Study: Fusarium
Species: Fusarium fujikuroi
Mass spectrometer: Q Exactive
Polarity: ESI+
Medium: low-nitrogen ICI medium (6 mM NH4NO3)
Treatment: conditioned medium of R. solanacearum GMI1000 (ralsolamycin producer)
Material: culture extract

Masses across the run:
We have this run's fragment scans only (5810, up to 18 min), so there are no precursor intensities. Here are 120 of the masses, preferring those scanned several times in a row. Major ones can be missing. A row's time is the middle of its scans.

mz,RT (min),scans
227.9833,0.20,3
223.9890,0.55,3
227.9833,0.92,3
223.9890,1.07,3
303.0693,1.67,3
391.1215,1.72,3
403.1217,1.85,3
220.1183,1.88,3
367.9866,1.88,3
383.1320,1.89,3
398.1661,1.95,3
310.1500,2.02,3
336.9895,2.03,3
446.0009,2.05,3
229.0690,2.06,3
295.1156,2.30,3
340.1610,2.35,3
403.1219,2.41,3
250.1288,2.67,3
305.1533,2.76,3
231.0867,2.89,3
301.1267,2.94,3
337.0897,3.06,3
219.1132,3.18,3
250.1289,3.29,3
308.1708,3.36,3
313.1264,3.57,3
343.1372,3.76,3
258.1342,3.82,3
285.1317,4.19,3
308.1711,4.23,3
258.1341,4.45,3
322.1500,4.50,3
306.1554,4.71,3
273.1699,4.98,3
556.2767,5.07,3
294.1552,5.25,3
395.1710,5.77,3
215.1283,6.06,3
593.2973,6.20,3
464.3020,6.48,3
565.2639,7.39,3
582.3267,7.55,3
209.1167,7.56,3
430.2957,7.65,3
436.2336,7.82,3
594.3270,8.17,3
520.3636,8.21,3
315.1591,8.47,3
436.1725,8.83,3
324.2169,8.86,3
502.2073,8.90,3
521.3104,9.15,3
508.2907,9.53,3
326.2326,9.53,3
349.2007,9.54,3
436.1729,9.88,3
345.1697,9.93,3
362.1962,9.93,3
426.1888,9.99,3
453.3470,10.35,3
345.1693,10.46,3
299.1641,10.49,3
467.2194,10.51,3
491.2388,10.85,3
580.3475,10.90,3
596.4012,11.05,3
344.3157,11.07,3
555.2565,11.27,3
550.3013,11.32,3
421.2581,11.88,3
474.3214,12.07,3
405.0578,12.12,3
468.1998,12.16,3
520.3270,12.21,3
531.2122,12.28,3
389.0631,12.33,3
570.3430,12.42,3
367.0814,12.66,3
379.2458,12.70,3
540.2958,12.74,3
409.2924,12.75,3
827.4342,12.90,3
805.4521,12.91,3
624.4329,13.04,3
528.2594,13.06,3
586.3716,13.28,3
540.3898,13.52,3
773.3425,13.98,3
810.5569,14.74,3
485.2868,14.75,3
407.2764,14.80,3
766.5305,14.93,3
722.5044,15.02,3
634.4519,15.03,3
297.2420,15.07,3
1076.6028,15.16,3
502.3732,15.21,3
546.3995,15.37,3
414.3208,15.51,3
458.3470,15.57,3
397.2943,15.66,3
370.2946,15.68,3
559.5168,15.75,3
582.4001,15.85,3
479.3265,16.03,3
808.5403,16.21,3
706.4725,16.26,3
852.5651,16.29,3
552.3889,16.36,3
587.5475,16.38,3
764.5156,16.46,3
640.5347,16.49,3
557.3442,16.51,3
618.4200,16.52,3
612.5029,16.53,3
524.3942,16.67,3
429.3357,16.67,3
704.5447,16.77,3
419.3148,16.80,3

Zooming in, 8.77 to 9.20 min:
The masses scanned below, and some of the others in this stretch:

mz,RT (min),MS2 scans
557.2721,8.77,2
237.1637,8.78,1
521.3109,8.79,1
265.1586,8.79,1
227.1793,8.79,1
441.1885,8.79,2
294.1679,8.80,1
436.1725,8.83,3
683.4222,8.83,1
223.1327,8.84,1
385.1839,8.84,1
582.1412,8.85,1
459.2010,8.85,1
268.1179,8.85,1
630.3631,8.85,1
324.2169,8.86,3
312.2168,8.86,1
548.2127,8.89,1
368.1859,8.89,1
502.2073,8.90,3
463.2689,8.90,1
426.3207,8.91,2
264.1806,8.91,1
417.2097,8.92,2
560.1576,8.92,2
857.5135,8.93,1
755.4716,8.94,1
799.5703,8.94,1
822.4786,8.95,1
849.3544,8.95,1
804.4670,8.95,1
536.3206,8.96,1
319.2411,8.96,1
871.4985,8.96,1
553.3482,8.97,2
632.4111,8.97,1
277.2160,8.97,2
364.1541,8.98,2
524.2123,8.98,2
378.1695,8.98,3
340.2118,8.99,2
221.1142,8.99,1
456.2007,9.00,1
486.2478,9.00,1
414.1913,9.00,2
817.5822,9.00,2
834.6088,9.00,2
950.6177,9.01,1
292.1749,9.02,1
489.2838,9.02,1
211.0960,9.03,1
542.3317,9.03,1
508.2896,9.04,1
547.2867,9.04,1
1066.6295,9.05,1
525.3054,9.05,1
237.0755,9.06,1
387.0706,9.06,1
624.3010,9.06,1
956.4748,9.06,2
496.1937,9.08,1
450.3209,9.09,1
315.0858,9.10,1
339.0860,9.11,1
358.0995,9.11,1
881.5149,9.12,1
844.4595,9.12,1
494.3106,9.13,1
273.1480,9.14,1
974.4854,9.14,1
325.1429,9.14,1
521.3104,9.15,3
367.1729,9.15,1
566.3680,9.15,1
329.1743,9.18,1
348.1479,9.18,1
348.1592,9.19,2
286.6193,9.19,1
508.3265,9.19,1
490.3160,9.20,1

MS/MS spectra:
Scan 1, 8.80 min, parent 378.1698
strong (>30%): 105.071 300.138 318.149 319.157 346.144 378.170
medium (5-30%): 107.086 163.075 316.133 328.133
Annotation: Tentative composition C23H24NO4+. (p = 0.59).
Assigned peaks: 105.071 C8H9+; 107.086 C8H11+; 163.075 C10H11O2+; 300.138 C21H18NO+ loss of C2H6O3; 316.133 C21H18NO2+ loss of C2H6O2; 318.149 C21H20NO2+ loss of C2H4O2; 319.157 C21H21NO2+•; 328.133 C22H18NO2+; 346.144 C22H20NO3+ loss of CH4O; 378.170 C23H24NO4+ precursor

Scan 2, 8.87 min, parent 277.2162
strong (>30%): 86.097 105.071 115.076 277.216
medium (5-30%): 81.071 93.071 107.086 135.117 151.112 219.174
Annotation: Low-mass fragments fit 135.117 C10H15+, 115.076 C6H11O2+, 107.086 C8H11+, 105.071 C8H9+, 93.071 C7H9+, 86.097 C5H12N+, 81.071 C6H9+. Commonly read as 86.097 (leucine or isoleucine immonium), though other structures fit.

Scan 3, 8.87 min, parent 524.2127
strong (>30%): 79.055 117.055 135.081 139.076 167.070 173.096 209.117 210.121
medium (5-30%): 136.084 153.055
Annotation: Low-mass fragments fit 117.055 C5H9O3+, 79.055 C6H7+.

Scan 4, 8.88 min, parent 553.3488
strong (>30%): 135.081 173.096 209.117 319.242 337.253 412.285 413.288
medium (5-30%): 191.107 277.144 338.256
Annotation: Tentative composition C29H49N2O8+. Another ion of the same compound would help confirm this. (p = 0.68).
Assigned peaks: 173.096 C12H13O+; 191.107 C12H15O2+; 209.117 C12H17O3+; 277.144 C16H21O4+; 412.285 C26H38NO3+

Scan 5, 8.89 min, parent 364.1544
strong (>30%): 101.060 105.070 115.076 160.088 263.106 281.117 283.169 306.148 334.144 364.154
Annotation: Ion formula C22H22NO4+; adduct and structure open. (p = 0.96).
Assigned peaks: 101.060 C5H9O2+; 105.070 C8H9+; 115.076 C6H11O2+; 160.088 C11H12O+•; 263.106 C18H15O2+; 281.117 C18H17O3+ loss of C4H5NO; 334.144 C21H20NO3+ loss of CH2O; 364.154 C22H22NO4+ precursor

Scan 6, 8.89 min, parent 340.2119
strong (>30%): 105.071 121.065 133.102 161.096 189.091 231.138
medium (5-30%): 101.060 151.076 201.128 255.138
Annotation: Likely formula C18H26O5 ([M+NH4]+, ion C18H30NO5+). (p = 0.92).
Assigned peaks: 101.060 C5H9O2+; 105.071 C8H9+; 133.102 C10H13+; 151.076 C9H11O2+; 161.096 C11H13O+; 231.138 C15H19O2+; 255.138 C17H19O2+

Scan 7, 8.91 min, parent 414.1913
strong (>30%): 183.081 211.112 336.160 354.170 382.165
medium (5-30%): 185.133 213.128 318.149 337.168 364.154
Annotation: Likely formula C23H27NO6 ([M+H]+, ion C23H28NO6+). (p = 0.89).
Assigned peaks: 183.081 C13H11O+; 185.133 C14H17+; 211.112 C15H15O+; 213.128 C15H17O+; 318.149 C21H20NO2+; 336.160 C21H22NO3+ loss of C2H6O3; 337.168 C21H23NO3+•; 354.170 C21H24NO4+ loss of C2H4O2; 364.154 C22H22NO4+; 382.165 C22H24NO5+ loss of CH4O

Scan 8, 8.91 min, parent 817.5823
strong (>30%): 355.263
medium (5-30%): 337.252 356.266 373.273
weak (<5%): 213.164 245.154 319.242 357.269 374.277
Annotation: Ion formula C48H81O10+; adduct and structure open. (p = 1.00).
Assigned peaks: 245.154 C16H21O2+; 337.252 C24H33O+; 355.263 C24H35O2+; 373.273 C24H37O3+

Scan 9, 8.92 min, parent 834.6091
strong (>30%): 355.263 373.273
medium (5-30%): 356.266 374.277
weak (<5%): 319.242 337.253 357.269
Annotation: Ion formula C48H84NO10+; adduct and structure open. (p = 0.97).
Assigned peaks: 337.253 C24H33O+; 355.263 C24H35O2+; 373.273 C24H37O3+

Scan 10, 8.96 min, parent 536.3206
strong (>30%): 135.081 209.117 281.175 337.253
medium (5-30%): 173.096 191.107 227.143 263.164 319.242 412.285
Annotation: Tentative composition C29H46NO8+. (p = 0.51).
Assigned peaks: 173.096 C12H13O+; 191.107 C12H15O2+; 209.117 C12H17O3+; 227.143 C16H19O+; 281.175 C16H25O4+; 337.253 C24H33O+; 412.285 C26H38NO3+

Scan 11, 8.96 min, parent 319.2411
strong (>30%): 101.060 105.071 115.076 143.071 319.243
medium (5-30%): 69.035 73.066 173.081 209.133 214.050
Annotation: Tentative composition C24H31+. Possibly formed in the source. Some main peaks are unassigned, so the spectrum may be mixed.

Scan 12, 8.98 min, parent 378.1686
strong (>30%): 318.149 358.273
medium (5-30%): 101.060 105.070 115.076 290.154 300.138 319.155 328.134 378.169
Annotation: Tentative composition C23H24NO4+. (p = 0.65).
Assigned peaks: 101.060 C5H9O2+; 105.070 C8H9+; 115.076 C6H11O2+; 290.154 C20H20NO+ loss of C3H4O3; 300.138 C21H18NO+ loss of C2H6O3; 318.149 C21H20NO2+ loss of C2H4O2; 328.134 C22H18NO2+; 378.169 C23H24NO4+ precursor

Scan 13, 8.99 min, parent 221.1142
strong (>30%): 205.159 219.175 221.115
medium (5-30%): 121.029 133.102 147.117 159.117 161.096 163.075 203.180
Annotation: Tentative composition C11H18NaO3+. This spectrum alone may not be enough to confirm it.

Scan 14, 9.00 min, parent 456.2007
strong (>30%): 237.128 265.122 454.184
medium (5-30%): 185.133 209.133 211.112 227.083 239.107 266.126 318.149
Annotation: Ion formula C25H30NO7+; adduct and structure open. (p = 0.98).
Assigned peaks: 185.133 C14H17+; 209.133 C16H17+; 211.112 C15H15O+; 237.128 C17H17O+; 239.107 C16H15O2+; 265.122 C18H17O2+; 318.149 C21H20NO2+

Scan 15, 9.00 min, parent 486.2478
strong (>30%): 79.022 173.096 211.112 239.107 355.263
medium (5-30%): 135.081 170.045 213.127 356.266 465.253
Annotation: No annotation.

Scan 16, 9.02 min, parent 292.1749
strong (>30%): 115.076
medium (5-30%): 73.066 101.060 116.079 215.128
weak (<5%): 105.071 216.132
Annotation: Likely formula C13H22O6 ([M+NH4]+, ion C13H26NO6+). (p = 0.98).
Assigned peaks: 73.066 C4H9O+; 101.060 C5H9O2+; 105.071 C8H9+; 115.076 C6H11O2+; 215.128 C11H19O4+ loss of C2H7NO2

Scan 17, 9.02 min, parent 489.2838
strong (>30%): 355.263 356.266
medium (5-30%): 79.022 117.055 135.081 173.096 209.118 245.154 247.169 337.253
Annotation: Tentative composition C28H41O7+. (p = 0.79).
Assigned peaks: 117.055 C5H9O3+; 173.096 C12H13O+; 209.118 C12H17O3+; 245.154 C16H21O2+; 247.169 C16H23O2+; 337.253 C24H33O+; 355.263 C24H35O2+

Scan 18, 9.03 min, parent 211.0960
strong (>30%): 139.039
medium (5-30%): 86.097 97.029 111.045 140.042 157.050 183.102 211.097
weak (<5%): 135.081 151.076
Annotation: Ion formula C11H15O4+; adduct and structure open. (p = 1.00).
Assigned peaks: 97.029 C5H5O2+; 111.045 C6H7O2+; 139.039 C7H7O3+ loss of C4H8O; 151.076 C9H11O2+ loss of C2H4O2; 157.050 C7H9O4+ loss of C4H6; 183.102 C10H15O3+ loss of CO; 211.097 C11H15O4+ precursor

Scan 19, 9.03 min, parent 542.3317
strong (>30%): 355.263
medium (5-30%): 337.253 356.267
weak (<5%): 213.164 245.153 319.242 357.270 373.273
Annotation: Ion formula C28H48NO9+; adduct and structure open. Another ion of the same compound would help confirm this. Some main peaks are unassigned, so the spectrum may be mixed.

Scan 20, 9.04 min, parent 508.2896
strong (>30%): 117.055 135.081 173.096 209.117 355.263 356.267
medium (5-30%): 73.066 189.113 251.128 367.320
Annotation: Likely formula C27H38O8 ([M+NH4]+, ion C27H42NO8+). (p = 0.99).
Assigned peaks: 73.066 C4H9O+; 117.055 C5H9O3+; 173.096 C12H13O+; 189.113 C9H17O4+; 209.117 C12H17O3+; 251.128 C14H19O4+; 355.263 C24H35O2+

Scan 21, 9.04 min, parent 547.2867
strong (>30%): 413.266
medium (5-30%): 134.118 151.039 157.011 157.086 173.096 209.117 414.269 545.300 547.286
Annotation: Likely formula C28H44O9 ([M+Na]+, ion C28H44NaO9+). (p = 0.95).
Assigned peaks: 151.039 C8H7O3+; 157.011 C4H6NaO5+; 157.086 C8H13O3+; 173.096 C12H13O+; 209.117 C12H17O3+; 413.266 C24H38NaO4+; 547.286 C28H44NaO9+ precursor
Possible structures for C28H44O9 [M+Na]+ (probability): CC(=O)OCOC(=O)OC1CCC2(C)C(C1)CC(O)C1C2CC(O)C2(C)C(C(C)CCC(=O)O)CCC12 8%; CC(CCC(=O)OC(CC(=O)O)C(=O)O)C1CCC2C3C(O)CC4CC(O)CCC4(C)C3CC(O)C12C (in silico) 3%; something else 89%

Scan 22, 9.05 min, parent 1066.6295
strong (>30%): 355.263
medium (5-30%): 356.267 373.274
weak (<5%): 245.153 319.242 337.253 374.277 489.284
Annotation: Likely formula C28H44O9 ([2M+NH4]+, ion C56H92NO18+). (p = 0.89). Class: Steroids and steroid derivatives. Another ion of the same compound would help confirm this.
Assigned peaks: 337.253 C24H33O+; 355.263 C24H35O2+; 373.274 C24H37O3+

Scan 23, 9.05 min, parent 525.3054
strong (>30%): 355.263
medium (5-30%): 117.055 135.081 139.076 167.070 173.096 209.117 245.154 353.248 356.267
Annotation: Elutes with scan 21, and the two masses fit one molecule, C28H44O9, as [M+Na]+ there and [M+H]+ here. So this ion is probably C28H45O9+.
Assigned peaks: 117.055 C5H9O3+; 139.076 C8H11O2+; 167.070 C9H11O3+; 173.096 C12H13O+; 209.117 C12H17O3+; 245.154 C16H21O2+; 355.263 C24H35O2+

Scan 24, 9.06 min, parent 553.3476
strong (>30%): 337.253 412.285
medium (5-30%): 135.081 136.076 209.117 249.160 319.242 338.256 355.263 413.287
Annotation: Tentative composition C29H49N2O8+. (p = 0.56).
Assigned peaks: 136.076 C8H10NO+; 209.117 C12H17O3+; 249.160 C14H21N2O2+; 355.263 C24H35O2+; 412.285 C26H38NO3+

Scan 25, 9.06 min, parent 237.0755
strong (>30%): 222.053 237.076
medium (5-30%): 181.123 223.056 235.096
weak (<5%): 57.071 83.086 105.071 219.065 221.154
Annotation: Likely formula C12H12O5 ([M+H]+, ion C12H13O5+). (p = 0.99).
Assigned peaks: 57.071 C4H9+; 105.071 C8H9+; 219.065 C12H11O4+ loss of H2O; 222.053 C11H10O5+•; 237.076 C12H13O5+ precursor

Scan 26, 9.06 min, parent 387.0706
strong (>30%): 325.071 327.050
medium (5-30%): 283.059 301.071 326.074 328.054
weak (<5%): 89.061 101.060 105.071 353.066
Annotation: Likely formula C19H14O9 ([M+H]+, ion C19H15O9+). (p = 0.99).
Assigned peaks: 283.059 C16H11O5+; 301.071 C16H13O6+ loss of C3H2O3; 325.071 C18H13O6+ loss of CH2O3; 327.050 C17H11O7+ loss of C2H4O2
Possible structures for C19H14O9 [M+H]+ (probability): Stictic acid, COc1cc(C)c2c(c1C=O)Oc1c(c(C)c(O)c3c1C(O)OC3=O)OC2=O 12%; something else 88%

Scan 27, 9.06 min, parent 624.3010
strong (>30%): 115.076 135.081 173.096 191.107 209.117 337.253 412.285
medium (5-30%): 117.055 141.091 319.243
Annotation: Ion formula C31H46NO12+; adduct and structure open. (p = 0.93). Class: Benzene and substituted derivatives.
Assigned peaks: 115.076 C6H11O2+; 117.055 C5H9O3+; 141.091 C8H13O2+; 173.096 C12H13O+; 191.107 C12H15O2+; 209.117 C12H17O3+; 319.243 C24H31+; 337.253 C24H33O+; 412.285 C26H38NO3+

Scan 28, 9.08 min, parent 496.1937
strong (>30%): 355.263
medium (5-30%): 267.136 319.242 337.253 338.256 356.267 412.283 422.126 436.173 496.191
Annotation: Likely formula C25H31NO8 ([M+Na]+, ion C25H31NNaO8+). Some main peaks are unassigned, so the spectrum may be mixed.

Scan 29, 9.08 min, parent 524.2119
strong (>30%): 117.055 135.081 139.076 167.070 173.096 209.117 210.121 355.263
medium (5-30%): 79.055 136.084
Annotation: Low-mass fragments fit 117.055 C5H9O3+, 79.055 C6H7+.

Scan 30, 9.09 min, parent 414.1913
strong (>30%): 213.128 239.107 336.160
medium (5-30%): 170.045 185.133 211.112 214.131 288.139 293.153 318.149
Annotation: Ion formula C23H28NO6+; adduct and structure open. (p = 0.99).
Assigned peaks: 170.045 C7H8NO4+; 185.133 C14H17+; 211.112 C15H15O+; 213.128 C15H17O+; 239.107 C16H15O2+; 288.139 C20H18NO+; 293.153 C20H21O2+; 318.149 C21H20NO2+; 336.160 C21H22NO3+ loss of C2H6O3

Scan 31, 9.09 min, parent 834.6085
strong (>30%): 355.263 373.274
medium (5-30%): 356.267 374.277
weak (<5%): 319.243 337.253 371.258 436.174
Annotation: Ion formula C48H84NO10+; adduct and structure open. (p = 0.97).
Assigned peaks: 337.253 C24H33O+; 355.263 C24H35O2+; 373.274 C24H37O3+

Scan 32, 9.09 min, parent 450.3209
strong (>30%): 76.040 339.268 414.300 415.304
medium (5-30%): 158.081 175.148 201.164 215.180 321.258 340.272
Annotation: C26H43NO5, [M+H]+: Glycoursodeoxycholic acid or an isomer (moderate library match). CC(CCC(=O)NCC(=O)O)C1CCC2C3C(O)CC4CC(O)CCC4(C)C3CCC12C Alternative with the same formula: glycodeoxycholic acid (CC(CCC(=O)NCC(=O)O)C1CCC2C3CCC4CC(O)CCC4(C)C3CC(O)C12C).
Assigned peaks: 76.040 C2H6NO2+; 158.081 C7H12NO3+; 175.148 C13H19+; 201.164 C15H21+; 215.180 C16H23+; 321.258 C24H33+; 339.268 C24H35O+; 414.300 C26H40NO3+ loss of 2 H2O

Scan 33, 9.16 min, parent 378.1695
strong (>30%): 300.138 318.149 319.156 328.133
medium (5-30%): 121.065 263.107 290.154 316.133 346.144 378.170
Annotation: Tentative composition C23H24NO4+. (p = 0.59).
Assigned peaks: 263.107 C18H15O2+; 290.154 C20H20NO+ loss of C3H4O3; 300.138 C21H18NO+ loss of C2H6O3; 316.133 C21H18NO2+ loss of C2H6O2; 318.149 C21H20NO2+ loss of C2H4O2; 319.156 C21H21NO2+•; 328.133 C22H18NO2+; 346.144 C22H20NO3+ loss of CH4O; 378.170 C23H24NO4+ precursor

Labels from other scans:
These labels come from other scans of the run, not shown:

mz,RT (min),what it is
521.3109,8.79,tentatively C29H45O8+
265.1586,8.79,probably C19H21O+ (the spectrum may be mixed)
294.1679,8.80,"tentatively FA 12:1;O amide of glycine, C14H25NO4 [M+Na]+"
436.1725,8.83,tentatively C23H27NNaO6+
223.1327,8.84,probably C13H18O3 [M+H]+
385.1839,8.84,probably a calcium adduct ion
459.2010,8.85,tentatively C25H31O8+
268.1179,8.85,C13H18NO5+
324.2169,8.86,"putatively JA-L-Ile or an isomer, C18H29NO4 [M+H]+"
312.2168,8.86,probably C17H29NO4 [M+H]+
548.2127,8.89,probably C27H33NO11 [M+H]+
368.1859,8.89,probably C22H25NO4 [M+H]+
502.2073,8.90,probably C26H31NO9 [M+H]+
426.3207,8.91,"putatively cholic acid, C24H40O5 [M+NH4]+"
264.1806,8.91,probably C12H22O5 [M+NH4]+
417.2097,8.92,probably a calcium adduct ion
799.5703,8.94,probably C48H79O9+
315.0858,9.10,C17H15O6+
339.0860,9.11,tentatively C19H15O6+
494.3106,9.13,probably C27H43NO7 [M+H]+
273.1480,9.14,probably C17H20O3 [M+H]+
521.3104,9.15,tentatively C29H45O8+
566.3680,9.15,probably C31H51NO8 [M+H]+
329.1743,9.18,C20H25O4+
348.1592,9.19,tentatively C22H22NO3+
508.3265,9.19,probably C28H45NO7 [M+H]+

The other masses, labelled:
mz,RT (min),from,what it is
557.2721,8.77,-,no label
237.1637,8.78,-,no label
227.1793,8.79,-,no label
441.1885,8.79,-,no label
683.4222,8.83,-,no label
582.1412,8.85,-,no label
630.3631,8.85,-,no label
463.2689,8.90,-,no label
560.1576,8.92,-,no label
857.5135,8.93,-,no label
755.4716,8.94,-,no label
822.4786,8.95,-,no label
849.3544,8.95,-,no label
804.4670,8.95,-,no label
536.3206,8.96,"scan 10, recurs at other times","tentatively C29H46NO8+ (perhaps background, or a peak's tail)"
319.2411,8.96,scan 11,tentatively C24H31+ (the spectrum may be mixed)
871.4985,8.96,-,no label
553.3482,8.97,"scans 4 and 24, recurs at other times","tentatively C29H49N2O8+ (perhaps background, or a peak's tail)"
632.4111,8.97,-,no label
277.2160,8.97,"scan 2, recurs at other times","no label (perhaps background, or a peak's tail)"
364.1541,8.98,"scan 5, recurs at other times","C22H22NO4+ (perhaps background, or a peak's tail)"
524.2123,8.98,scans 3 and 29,no label
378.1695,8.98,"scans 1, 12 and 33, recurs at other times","tentatively C23H24NO4+ (perhaps background, or a peak's tail)"
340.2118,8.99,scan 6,probably C18H26O5 [M+NH4]+
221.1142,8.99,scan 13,tentatively C11H18NaO3+
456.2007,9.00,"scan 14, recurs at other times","C25H30NO7+ (perhaps background, or a peak's tail)"
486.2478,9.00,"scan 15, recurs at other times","no label (perhaps background, or a peak's tail)"
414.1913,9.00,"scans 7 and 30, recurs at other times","probably C23H27NO6 [M+H]+ (perhaps background, or a peak's tail)"
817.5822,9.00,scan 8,C48H81O10+
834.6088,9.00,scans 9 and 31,C48H84NO10+
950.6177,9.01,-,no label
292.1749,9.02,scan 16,probably C13H22O6 [M+NH4]+
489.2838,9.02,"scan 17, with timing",probably [M+H-2H2O]+ of the molecule that gives 1066.6295 (C28H44O9)
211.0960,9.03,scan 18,C11H15O4+
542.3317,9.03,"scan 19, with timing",probably [M+NH4]+ of the molecule that gives 547.2867 (C28H44O9)
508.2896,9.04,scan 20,probably C27H38O8 [M+NH4]+
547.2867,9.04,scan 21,probably C28H44O9 [M+Na]+
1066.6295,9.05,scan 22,probably C28H44O9 [2M+NH4]+
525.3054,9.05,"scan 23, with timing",probably [M+H]+ of the molecule that gives 547.2867 (C28H44O9)
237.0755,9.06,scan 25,probably C12H12O5 [M+H]+
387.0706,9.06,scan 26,probably C19H14O9 [M+H]+
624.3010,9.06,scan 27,C31H46NO12+
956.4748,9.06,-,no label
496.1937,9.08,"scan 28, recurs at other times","probably C25H31NO8 [M+Na]+ (the spectrum may be mixed) (perhaps background, or a peak's tail)"
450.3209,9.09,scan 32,"tentatively Glycoursodeoxycholic acid or an isomer, C26H43NO5 [M+H]+"
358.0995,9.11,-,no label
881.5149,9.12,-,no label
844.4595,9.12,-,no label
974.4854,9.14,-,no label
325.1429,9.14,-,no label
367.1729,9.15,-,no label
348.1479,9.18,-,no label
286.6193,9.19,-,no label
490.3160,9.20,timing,probably [M+H-H2O]+ of the molecule that gives 508.3265 (C28H45NO7)

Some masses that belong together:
- At 9.04 min, 3 masses probably come from one molecule, C28H44O9: 547.2867 [M+Na]+, 525.3054 [M+H]+ and 542.3317 [M+NH4]+.
- At 9.05 min, 2 masses probably come from one molecule, C28H44O9: 1066.6295 [2M+NH4]+ and 489.2838 [M+H-2H2O]+.
- At 9.19 min, 2 masses probably come from one molecule, C28H45NO7: 508.3265 [M+H]+ and 490.3160 [M+H-H2O]+.